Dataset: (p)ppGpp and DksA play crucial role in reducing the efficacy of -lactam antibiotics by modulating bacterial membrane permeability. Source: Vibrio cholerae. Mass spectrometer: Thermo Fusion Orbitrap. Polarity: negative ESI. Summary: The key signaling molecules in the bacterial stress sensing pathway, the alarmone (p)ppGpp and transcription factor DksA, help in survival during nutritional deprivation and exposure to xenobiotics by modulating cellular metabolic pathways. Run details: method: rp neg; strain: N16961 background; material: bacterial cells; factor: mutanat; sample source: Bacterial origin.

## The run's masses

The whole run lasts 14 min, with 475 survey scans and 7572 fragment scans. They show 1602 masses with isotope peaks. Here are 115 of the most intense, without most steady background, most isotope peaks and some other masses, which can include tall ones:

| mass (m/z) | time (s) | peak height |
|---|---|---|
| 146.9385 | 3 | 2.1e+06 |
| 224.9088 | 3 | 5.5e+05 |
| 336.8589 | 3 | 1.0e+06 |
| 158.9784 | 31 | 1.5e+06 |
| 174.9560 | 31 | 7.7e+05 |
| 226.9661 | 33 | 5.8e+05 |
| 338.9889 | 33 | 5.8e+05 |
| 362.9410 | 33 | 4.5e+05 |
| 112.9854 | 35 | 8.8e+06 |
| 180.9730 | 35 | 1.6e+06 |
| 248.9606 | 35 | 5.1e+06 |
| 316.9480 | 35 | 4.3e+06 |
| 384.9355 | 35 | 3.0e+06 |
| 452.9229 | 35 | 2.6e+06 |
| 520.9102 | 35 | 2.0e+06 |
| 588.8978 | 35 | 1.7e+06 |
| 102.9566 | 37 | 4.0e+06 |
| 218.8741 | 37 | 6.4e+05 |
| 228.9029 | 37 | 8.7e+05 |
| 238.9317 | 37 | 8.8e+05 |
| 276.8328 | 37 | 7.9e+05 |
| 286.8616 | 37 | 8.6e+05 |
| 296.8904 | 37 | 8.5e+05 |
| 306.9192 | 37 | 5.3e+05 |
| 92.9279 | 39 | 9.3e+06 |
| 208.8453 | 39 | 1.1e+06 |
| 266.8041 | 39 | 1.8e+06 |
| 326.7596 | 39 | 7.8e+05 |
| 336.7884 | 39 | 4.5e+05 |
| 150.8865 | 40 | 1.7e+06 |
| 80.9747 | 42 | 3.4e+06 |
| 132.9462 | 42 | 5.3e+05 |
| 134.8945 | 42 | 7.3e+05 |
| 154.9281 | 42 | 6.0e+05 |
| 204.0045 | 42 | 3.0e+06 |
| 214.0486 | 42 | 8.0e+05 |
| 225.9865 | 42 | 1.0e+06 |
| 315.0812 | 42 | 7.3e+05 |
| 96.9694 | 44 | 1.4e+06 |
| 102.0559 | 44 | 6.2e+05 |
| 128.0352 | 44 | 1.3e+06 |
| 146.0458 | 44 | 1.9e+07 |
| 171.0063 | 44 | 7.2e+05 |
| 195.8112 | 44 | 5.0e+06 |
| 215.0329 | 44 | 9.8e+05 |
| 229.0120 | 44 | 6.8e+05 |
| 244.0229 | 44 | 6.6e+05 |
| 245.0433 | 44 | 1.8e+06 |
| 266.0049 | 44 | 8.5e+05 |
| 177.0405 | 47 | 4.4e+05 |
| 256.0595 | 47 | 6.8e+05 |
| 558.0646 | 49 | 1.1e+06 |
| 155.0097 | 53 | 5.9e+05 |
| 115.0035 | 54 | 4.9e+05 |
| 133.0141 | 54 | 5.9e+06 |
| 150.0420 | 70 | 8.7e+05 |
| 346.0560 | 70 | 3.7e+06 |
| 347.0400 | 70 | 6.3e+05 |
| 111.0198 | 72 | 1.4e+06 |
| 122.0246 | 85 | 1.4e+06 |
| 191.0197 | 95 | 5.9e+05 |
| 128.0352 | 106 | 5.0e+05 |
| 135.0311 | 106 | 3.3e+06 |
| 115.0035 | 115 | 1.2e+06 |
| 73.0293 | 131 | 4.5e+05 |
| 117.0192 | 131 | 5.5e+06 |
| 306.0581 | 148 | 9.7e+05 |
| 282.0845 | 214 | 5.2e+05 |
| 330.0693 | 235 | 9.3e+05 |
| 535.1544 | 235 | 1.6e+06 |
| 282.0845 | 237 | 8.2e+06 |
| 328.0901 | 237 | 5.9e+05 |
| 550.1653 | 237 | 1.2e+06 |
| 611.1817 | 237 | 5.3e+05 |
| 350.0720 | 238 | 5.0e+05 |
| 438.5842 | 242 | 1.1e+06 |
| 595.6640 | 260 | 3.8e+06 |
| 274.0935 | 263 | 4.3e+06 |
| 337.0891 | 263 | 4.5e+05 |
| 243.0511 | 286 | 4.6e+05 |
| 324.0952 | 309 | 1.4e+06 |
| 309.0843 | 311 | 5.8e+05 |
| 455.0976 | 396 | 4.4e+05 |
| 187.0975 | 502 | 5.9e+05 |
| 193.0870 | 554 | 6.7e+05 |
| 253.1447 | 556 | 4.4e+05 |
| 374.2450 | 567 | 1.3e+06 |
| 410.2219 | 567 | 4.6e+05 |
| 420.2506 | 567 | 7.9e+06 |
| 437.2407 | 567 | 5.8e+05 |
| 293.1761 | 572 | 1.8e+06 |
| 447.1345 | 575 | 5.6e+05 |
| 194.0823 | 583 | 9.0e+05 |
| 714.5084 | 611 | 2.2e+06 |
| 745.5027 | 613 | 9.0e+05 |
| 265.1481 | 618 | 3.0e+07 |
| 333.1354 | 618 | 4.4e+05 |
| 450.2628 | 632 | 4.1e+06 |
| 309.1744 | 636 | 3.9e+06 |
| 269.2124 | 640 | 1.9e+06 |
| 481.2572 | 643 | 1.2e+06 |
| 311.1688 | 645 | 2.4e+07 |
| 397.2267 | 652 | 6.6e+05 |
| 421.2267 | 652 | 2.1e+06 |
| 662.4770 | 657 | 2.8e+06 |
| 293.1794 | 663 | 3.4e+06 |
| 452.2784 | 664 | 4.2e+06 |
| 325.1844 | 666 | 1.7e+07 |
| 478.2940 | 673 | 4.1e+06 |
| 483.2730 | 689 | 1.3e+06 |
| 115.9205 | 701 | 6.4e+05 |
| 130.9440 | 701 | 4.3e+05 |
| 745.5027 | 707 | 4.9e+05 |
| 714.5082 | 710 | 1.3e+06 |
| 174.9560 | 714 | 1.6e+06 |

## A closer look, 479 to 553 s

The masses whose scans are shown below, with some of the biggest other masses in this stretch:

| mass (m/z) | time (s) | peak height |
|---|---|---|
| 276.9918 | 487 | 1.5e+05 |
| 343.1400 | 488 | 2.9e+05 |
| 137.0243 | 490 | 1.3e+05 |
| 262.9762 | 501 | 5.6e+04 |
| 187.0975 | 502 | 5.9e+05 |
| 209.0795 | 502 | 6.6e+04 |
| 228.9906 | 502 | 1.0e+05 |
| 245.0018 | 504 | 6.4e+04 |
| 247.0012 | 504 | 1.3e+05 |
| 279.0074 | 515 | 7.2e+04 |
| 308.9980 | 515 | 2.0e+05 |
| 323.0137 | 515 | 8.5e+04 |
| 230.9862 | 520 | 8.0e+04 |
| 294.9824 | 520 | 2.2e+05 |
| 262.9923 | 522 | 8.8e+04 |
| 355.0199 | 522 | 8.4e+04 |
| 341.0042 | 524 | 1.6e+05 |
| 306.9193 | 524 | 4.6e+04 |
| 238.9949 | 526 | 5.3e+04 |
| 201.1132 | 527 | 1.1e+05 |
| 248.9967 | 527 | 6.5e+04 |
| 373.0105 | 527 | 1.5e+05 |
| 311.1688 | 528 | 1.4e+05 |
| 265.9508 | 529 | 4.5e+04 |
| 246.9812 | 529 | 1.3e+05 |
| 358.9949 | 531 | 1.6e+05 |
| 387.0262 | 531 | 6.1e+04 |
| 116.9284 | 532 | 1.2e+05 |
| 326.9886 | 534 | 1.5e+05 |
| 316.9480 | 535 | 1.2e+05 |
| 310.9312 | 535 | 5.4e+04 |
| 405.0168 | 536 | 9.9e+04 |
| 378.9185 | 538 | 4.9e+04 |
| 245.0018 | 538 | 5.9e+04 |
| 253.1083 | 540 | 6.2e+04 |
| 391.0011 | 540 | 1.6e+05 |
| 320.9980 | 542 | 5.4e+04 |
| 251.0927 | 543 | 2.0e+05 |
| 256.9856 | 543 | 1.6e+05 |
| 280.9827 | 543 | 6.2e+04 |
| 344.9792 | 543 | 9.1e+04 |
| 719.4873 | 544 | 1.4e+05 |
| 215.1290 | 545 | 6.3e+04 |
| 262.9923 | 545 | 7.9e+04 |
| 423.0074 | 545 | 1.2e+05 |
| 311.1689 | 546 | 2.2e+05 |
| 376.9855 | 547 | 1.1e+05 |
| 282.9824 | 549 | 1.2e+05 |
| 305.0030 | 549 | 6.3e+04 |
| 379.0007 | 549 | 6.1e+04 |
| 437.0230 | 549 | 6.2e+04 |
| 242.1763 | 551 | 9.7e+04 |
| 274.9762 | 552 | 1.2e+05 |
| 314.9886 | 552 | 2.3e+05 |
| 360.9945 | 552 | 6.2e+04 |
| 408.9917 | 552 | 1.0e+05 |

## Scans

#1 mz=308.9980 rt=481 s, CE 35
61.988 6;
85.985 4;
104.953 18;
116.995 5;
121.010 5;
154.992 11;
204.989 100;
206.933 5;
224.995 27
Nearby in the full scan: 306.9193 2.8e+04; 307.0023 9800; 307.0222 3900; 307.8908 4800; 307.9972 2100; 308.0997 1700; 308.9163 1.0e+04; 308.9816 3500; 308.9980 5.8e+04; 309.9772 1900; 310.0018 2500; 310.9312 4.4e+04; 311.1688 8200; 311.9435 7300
Ion C7H5F7NaO4-, likely [M-H+HCOONa]- of C6H5F7O2; structure open. Another ion of the same compound would help confirm this. Estimated probability 0.91.

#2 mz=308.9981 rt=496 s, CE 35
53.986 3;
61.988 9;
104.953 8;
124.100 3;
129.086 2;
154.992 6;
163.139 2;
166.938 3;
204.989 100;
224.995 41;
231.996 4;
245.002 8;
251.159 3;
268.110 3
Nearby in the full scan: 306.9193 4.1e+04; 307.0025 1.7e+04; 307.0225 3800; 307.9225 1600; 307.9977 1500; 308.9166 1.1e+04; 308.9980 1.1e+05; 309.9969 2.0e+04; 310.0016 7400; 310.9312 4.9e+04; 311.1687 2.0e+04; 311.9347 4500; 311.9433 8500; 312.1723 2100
Ion C7H5F7NaO4-, likely [M-H+HCOONa]- of C6H5F7O2; structure open. Another ion of the same compound would help confirm this. Estimated probability 0.91.

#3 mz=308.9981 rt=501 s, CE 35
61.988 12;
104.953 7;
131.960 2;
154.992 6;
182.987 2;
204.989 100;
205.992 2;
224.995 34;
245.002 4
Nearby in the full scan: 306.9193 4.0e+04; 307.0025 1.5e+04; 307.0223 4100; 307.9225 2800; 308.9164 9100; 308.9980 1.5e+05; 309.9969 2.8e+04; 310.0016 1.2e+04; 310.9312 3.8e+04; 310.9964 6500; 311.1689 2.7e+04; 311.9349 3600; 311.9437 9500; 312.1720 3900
The ion is C7H5F7NaO4-. Another ion of the same compound would help confirm this. Estimated probability 0.98.

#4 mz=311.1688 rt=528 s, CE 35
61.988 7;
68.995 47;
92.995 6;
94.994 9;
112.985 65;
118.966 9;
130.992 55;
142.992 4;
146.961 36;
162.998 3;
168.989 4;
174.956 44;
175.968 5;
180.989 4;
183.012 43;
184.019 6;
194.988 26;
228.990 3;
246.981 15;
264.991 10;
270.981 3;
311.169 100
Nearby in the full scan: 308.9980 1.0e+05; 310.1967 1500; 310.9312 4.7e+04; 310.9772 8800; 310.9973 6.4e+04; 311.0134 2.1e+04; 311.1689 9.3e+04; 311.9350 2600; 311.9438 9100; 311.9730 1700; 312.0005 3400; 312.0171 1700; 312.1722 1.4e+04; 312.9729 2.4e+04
The ion is C17H27O3S-. A better scan would help confirm this. Much of the strong signal is not assigned to this ion. The spectrum may be mixed.

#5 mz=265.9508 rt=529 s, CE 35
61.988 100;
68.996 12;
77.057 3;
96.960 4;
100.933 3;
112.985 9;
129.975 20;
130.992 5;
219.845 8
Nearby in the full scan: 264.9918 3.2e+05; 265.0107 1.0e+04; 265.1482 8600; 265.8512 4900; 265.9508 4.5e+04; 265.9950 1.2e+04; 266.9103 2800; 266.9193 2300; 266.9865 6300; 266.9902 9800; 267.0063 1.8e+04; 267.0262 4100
Probably not a sample metabolite as such: salt cluster ion, C3H3NO9Na3-. Estimated probability 0.97.

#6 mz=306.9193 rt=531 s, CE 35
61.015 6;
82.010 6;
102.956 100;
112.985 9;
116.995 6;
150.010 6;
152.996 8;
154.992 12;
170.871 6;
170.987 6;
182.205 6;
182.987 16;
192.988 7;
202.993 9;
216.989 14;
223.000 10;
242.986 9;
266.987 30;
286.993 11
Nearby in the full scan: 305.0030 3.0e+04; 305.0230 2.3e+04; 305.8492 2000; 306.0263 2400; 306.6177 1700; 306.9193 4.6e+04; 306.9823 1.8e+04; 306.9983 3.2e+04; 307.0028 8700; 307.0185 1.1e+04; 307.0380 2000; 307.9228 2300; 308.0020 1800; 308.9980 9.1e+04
Probably not a sample metabolite as such: salt cluster ion, C4O4ClF6Na2-. Estimated probability 0.84. The spectrum may be mixed.

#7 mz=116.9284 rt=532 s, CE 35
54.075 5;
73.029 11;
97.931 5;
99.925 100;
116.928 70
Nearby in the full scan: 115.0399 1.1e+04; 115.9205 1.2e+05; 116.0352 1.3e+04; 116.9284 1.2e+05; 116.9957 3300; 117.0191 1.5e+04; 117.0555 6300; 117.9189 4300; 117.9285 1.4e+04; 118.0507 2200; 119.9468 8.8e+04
Likely inorganic or metal-containing ion. Estimated probability 0.65.

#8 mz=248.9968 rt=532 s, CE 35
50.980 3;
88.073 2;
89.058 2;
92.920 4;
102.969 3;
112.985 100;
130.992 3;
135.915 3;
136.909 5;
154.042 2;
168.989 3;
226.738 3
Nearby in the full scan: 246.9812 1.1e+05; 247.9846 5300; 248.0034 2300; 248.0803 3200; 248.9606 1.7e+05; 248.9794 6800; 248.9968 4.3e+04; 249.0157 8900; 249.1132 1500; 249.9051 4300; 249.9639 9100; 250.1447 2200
Likely inorganic or metal-containing ion. Estimated probability 0.80. The spectrum may be mixed.

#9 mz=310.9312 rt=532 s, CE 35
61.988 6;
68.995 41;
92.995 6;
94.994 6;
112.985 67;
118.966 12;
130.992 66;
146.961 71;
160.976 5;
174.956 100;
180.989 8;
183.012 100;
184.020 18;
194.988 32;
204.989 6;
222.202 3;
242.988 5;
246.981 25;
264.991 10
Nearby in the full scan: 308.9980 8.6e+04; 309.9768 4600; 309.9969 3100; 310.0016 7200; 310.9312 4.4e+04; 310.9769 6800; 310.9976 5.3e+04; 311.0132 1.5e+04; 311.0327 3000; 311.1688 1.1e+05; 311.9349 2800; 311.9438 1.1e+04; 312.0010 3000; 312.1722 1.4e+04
Likely inorganic or metal-containing ion. A better scan would help confirm this. Estimated probability 0.78. The spectrum may be mixed.

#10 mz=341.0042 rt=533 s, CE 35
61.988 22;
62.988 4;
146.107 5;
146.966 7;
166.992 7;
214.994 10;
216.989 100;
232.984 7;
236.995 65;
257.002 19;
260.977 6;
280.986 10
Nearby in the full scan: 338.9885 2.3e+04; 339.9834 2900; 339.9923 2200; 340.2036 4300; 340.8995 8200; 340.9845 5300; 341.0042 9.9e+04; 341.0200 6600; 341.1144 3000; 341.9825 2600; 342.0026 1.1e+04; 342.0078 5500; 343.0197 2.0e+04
Formula C8H5F11O2, ion [M-H]-. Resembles 2H,2H,3H,3H-Perfluorooctanoic acid (O=C(O)CCC(F)(F)C(F)(F)C(F)(F)C(F)(F)C(F)(F)F) but not peak for peak; possibly an isomer.

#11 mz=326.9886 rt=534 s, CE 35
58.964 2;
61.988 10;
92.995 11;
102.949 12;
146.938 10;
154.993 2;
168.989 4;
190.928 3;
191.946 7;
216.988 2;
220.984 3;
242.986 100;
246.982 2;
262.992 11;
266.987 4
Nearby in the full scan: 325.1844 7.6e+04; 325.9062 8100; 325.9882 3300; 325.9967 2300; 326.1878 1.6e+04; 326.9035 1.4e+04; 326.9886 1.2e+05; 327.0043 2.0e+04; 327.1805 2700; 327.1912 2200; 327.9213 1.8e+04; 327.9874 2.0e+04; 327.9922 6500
Likely inorganic or metal-containing ion. Estimated probability 0.80.

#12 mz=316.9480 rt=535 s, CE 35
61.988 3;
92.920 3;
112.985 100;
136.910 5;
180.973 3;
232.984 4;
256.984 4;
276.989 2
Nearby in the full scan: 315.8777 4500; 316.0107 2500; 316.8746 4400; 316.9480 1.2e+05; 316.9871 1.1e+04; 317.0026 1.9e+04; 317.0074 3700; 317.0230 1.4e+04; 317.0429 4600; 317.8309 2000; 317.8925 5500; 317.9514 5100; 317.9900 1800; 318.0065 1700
Likely inorganic or metal-containing ion. Estimated probability 0.80.

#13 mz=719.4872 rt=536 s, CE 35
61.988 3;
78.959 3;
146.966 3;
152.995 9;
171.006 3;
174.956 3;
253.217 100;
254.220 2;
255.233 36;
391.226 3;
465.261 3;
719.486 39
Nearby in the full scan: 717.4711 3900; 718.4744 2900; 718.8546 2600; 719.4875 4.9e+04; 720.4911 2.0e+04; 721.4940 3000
The fragments point to phosphatidylglycerol (or its isomer BMP): PG 16:0_16:1, C38H73O10P, [M-H]-.

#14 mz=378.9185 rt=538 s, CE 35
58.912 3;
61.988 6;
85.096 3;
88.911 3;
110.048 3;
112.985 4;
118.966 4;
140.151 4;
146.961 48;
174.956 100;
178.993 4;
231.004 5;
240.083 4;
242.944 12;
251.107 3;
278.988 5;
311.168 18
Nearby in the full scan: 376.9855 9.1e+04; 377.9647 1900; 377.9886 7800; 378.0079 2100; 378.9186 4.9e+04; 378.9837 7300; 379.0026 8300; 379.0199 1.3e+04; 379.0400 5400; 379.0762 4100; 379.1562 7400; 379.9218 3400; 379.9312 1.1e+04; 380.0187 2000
Likely inorganic or metal-containing ion. Estimated probability 0.80.

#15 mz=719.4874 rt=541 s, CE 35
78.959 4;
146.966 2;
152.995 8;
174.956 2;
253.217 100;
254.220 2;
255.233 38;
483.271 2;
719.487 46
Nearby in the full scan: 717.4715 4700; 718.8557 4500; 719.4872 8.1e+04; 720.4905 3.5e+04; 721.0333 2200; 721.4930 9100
Fragments are those of a phosphatidylglycerol (or its isomer BMP). Mass fits PG 16:0_16:1, C38H73O10P, as [M-H]-. Double-bond positions are not determined.

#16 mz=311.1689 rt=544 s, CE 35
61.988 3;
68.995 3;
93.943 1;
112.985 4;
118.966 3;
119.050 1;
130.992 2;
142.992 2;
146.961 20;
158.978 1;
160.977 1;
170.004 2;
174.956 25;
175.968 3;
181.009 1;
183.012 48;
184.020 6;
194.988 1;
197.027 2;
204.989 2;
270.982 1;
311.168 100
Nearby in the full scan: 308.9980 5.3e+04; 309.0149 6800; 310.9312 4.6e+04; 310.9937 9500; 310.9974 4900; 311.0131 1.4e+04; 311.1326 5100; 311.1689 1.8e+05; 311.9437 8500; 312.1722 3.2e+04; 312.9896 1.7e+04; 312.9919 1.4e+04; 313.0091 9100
Ion C17H27O3S-, likely [M-H]- of C17H28O3S; structure open. Estimated probability 0.97. Class: Benzene and substituted derivatives.
Chance of each structure for C17H28O3S [M-H]-:
- 4-undecan-3-ylbenzenesulfonic acid, CCCCCCCCC(CC)c1ccc(S(=O)(=O)O)cc1: 0.12
- 4-undecan-6-ylbenzenesulfonic acid, CCCCCC(CCCCC)c1ccc(S(=O)(=O)O)cc1: 0.11
- 4-undecan-2-ylbenzenesulfonic acid, CCCCCCCCCC(C)c1ccc(S(=O)(=O)O)cc1: 0.06
- C11-LAS, CCCCCCC(CCCC)c1ccc(S(=O)(=O)O)cc1: 0.05
- none of these: 0.66

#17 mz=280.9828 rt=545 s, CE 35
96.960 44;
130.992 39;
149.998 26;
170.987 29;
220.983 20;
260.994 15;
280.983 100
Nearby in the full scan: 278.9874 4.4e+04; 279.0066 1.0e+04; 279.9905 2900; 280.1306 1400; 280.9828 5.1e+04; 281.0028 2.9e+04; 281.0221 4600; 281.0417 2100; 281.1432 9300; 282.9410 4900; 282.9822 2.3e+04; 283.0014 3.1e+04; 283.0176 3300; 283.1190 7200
Likely inorganic or metal-containing ion. A better scan would help confirm this. Estimated probability 0.78.

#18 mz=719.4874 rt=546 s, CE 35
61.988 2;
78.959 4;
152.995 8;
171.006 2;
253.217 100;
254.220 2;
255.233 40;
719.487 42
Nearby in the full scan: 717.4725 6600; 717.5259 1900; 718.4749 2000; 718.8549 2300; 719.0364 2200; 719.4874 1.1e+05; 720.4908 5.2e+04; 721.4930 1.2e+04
[M-H]- of PG 16:0_16:1, C38H73O10P (rule-based lipid annotation).

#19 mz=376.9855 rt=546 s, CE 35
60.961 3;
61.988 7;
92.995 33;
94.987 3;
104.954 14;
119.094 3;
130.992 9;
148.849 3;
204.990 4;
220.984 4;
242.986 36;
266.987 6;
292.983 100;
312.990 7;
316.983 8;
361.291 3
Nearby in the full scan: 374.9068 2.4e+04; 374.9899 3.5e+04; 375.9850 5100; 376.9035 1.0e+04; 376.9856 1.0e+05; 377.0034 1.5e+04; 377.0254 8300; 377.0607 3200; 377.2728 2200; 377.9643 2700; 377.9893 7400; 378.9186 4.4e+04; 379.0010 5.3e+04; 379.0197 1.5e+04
Likely inorganic or metal-containing ion. Estimated probability 0.80.

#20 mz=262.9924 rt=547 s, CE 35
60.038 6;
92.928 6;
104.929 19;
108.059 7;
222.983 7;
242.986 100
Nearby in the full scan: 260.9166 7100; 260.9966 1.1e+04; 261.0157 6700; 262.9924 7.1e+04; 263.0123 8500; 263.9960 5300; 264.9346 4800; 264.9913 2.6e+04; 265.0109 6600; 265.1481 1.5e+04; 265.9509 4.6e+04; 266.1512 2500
Likely inorganic or metal-containing ion. A better scan would help confirm this. Estimated probability 0.78.

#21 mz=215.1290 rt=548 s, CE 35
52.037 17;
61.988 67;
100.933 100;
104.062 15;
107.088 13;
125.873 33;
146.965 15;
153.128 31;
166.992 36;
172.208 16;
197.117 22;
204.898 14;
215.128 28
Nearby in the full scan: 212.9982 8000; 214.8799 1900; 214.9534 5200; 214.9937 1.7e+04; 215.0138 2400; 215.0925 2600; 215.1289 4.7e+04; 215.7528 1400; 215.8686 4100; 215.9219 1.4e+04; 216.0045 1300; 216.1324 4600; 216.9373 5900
Losses from the precursor: H2O to 197.117. The ion is C11H19O4-. Much of the strong signal is not assigned to this ion.

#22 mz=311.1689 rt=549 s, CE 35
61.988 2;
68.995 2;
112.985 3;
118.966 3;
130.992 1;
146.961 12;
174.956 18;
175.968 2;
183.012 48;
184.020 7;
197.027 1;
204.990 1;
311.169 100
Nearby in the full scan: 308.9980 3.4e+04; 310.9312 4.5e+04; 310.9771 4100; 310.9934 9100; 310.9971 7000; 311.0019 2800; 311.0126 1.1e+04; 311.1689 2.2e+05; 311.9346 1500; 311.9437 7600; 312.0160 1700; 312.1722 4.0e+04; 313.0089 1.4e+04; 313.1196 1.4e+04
Ion C17H27O3S-, likely [M-H]- of C17H28O3S; structure open. Estimated probability 0.99. Class: Benzene and substituted derivatives.
Chance of each structure for C17H28O3S [M-H]-:
- 4-undecan-3-ylbenzenesulfonic acid, CCCCCCCCC(CC)c1ccc(S(=O)(=O)O)cc1: 0.12
- 4-undecan-6-ylbenzenesulfonic acid, CCCCCC(CCCCC)c1ccc(S(=O)(=O)O)cc1: 0.11
- 4-undecan-2-ylbenzenesulfonic acid, CCCCCCCCCC(C)c1ccc(S(=O)(=O)O)cc1: 0.06
- C11-LAS, CCCCCCC(CCCC)c1ccc(S(=O)(=O)O)cc1: 0.05
- none of these: 0.66

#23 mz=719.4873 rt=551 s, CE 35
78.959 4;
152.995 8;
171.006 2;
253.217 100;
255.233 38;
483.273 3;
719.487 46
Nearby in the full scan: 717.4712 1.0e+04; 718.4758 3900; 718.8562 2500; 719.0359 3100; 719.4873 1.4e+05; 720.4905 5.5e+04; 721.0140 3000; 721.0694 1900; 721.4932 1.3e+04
The fragments point to phosphatidylglycerol (or its isomer BMP): PG 16:0_16:1, C38H73O10P, [M-H]-. Chain lengths come from the fragments; sn-positions and double-bond positions are open.

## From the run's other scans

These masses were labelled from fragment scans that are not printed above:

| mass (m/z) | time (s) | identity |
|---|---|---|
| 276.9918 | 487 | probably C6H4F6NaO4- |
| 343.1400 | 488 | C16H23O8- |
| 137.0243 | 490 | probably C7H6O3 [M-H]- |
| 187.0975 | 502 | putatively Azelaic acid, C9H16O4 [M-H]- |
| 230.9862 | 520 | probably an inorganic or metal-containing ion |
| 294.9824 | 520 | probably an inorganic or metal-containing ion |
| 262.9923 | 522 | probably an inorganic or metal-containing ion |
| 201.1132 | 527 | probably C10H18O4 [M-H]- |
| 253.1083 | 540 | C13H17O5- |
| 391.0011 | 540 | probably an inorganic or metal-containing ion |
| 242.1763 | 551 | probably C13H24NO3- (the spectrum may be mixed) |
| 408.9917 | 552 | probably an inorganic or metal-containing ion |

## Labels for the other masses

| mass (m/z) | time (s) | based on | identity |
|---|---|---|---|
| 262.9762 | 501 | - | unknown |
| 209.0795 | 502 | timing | probably [M+Na-2H]- of the molecule that gives 187.0975 (putatively Azelaic acid) |
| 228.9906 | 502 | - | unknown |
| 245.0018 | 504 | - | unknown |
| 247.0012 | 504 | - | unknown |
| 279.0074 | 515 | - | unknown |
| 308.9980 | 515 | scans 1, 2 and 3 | probably C6H5F7O2 [M-H+HCOONa]- |
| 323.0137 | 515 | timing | probably [M-H+CH3COONa]- of the molecule that gives 308.9980 (C6H5F7O2) |
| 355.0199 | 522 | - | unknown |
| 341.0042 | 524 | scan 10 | tentatively 2H,2H,3H,3H-Perfluorooctanoic acid or an isomer, C8H5F11O2 [M-H]- |
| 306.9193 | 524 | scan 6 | probably a salt cluster ion |
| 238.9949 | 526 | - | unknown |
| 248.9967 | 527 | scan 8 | probably an inorganic or metal-containing ion |
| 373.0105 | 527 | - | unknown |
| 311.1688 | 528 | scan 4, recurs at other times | probably C17H27O3S- (the spectrum may be mixed) (perhaps background, or a peak's tail) |
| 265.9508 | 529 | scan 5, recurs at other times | probably a salt cluster ion (perhaps background, or a peak's tail) |
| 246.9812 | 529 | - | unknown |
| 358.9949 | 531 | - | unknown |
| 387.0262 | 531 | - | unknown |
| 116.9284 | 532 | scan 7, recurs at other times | probably an inorganic or metal-containing ion (perhaps background, or a peak's tail) |
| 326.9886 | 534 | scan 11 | probably an inorganic or metal-containing ion |
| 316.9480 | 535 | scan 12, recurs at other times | probably an inorganic or metal-containing ion (perhaps background, or a peak's tail) |
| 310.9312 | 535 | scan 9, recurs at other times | probably an inorganic or metal-containing ion (perhaps background, or a peak's tail) |
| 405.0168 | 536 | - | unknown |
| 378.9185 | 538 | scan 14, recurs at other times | probably an inorganic or metal-containing ion (perhaps background, or a peak's tail) |
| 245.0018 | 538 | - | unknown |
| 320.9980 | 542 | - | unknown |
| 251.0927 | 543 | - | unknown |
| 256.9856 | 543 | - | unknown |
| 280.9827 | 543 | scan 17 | probably an inorganic or metal-containing ion |
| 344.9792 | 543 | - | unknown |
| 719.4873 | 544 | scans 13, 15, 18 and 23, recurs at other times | PG 16:0_16:1 or its isomer BMP, C38H73O10P [M-H]- (perhaps background, or a peak's tail) |
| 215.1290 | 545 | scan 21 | probably C11H19O4- (the spectrum may be mixed) |
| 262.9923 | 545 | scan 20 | probably an inorganic or metal-containing ion |
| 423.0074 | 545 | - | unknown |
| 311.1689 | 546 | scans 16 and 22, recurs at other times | probably C17H28O3S [M-H]- (perhaps background, or a peak's tail) |
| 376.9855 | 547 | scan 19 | probably an inorganic or metal-containing ion |
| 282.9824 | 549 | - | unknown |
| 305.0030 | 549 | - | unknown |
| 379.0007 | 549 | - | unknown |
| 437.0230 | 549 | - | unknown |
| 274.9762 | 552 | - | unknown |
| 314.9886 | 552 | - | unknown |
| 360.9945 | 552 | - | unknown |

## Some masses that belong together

- At 502 s, 2 masses probably come from one molecule, putatively Azelaic acid (C9H16O4): 187.0975 [M-H]- and 209.0795 [M+Na-2H]-.
- At 515 s, 2 masses probably come from one molecule, C6H5F7O2: 308.9980 [M-H+HCOONa]- and 323.0137 [M-H+CH3COONa]-.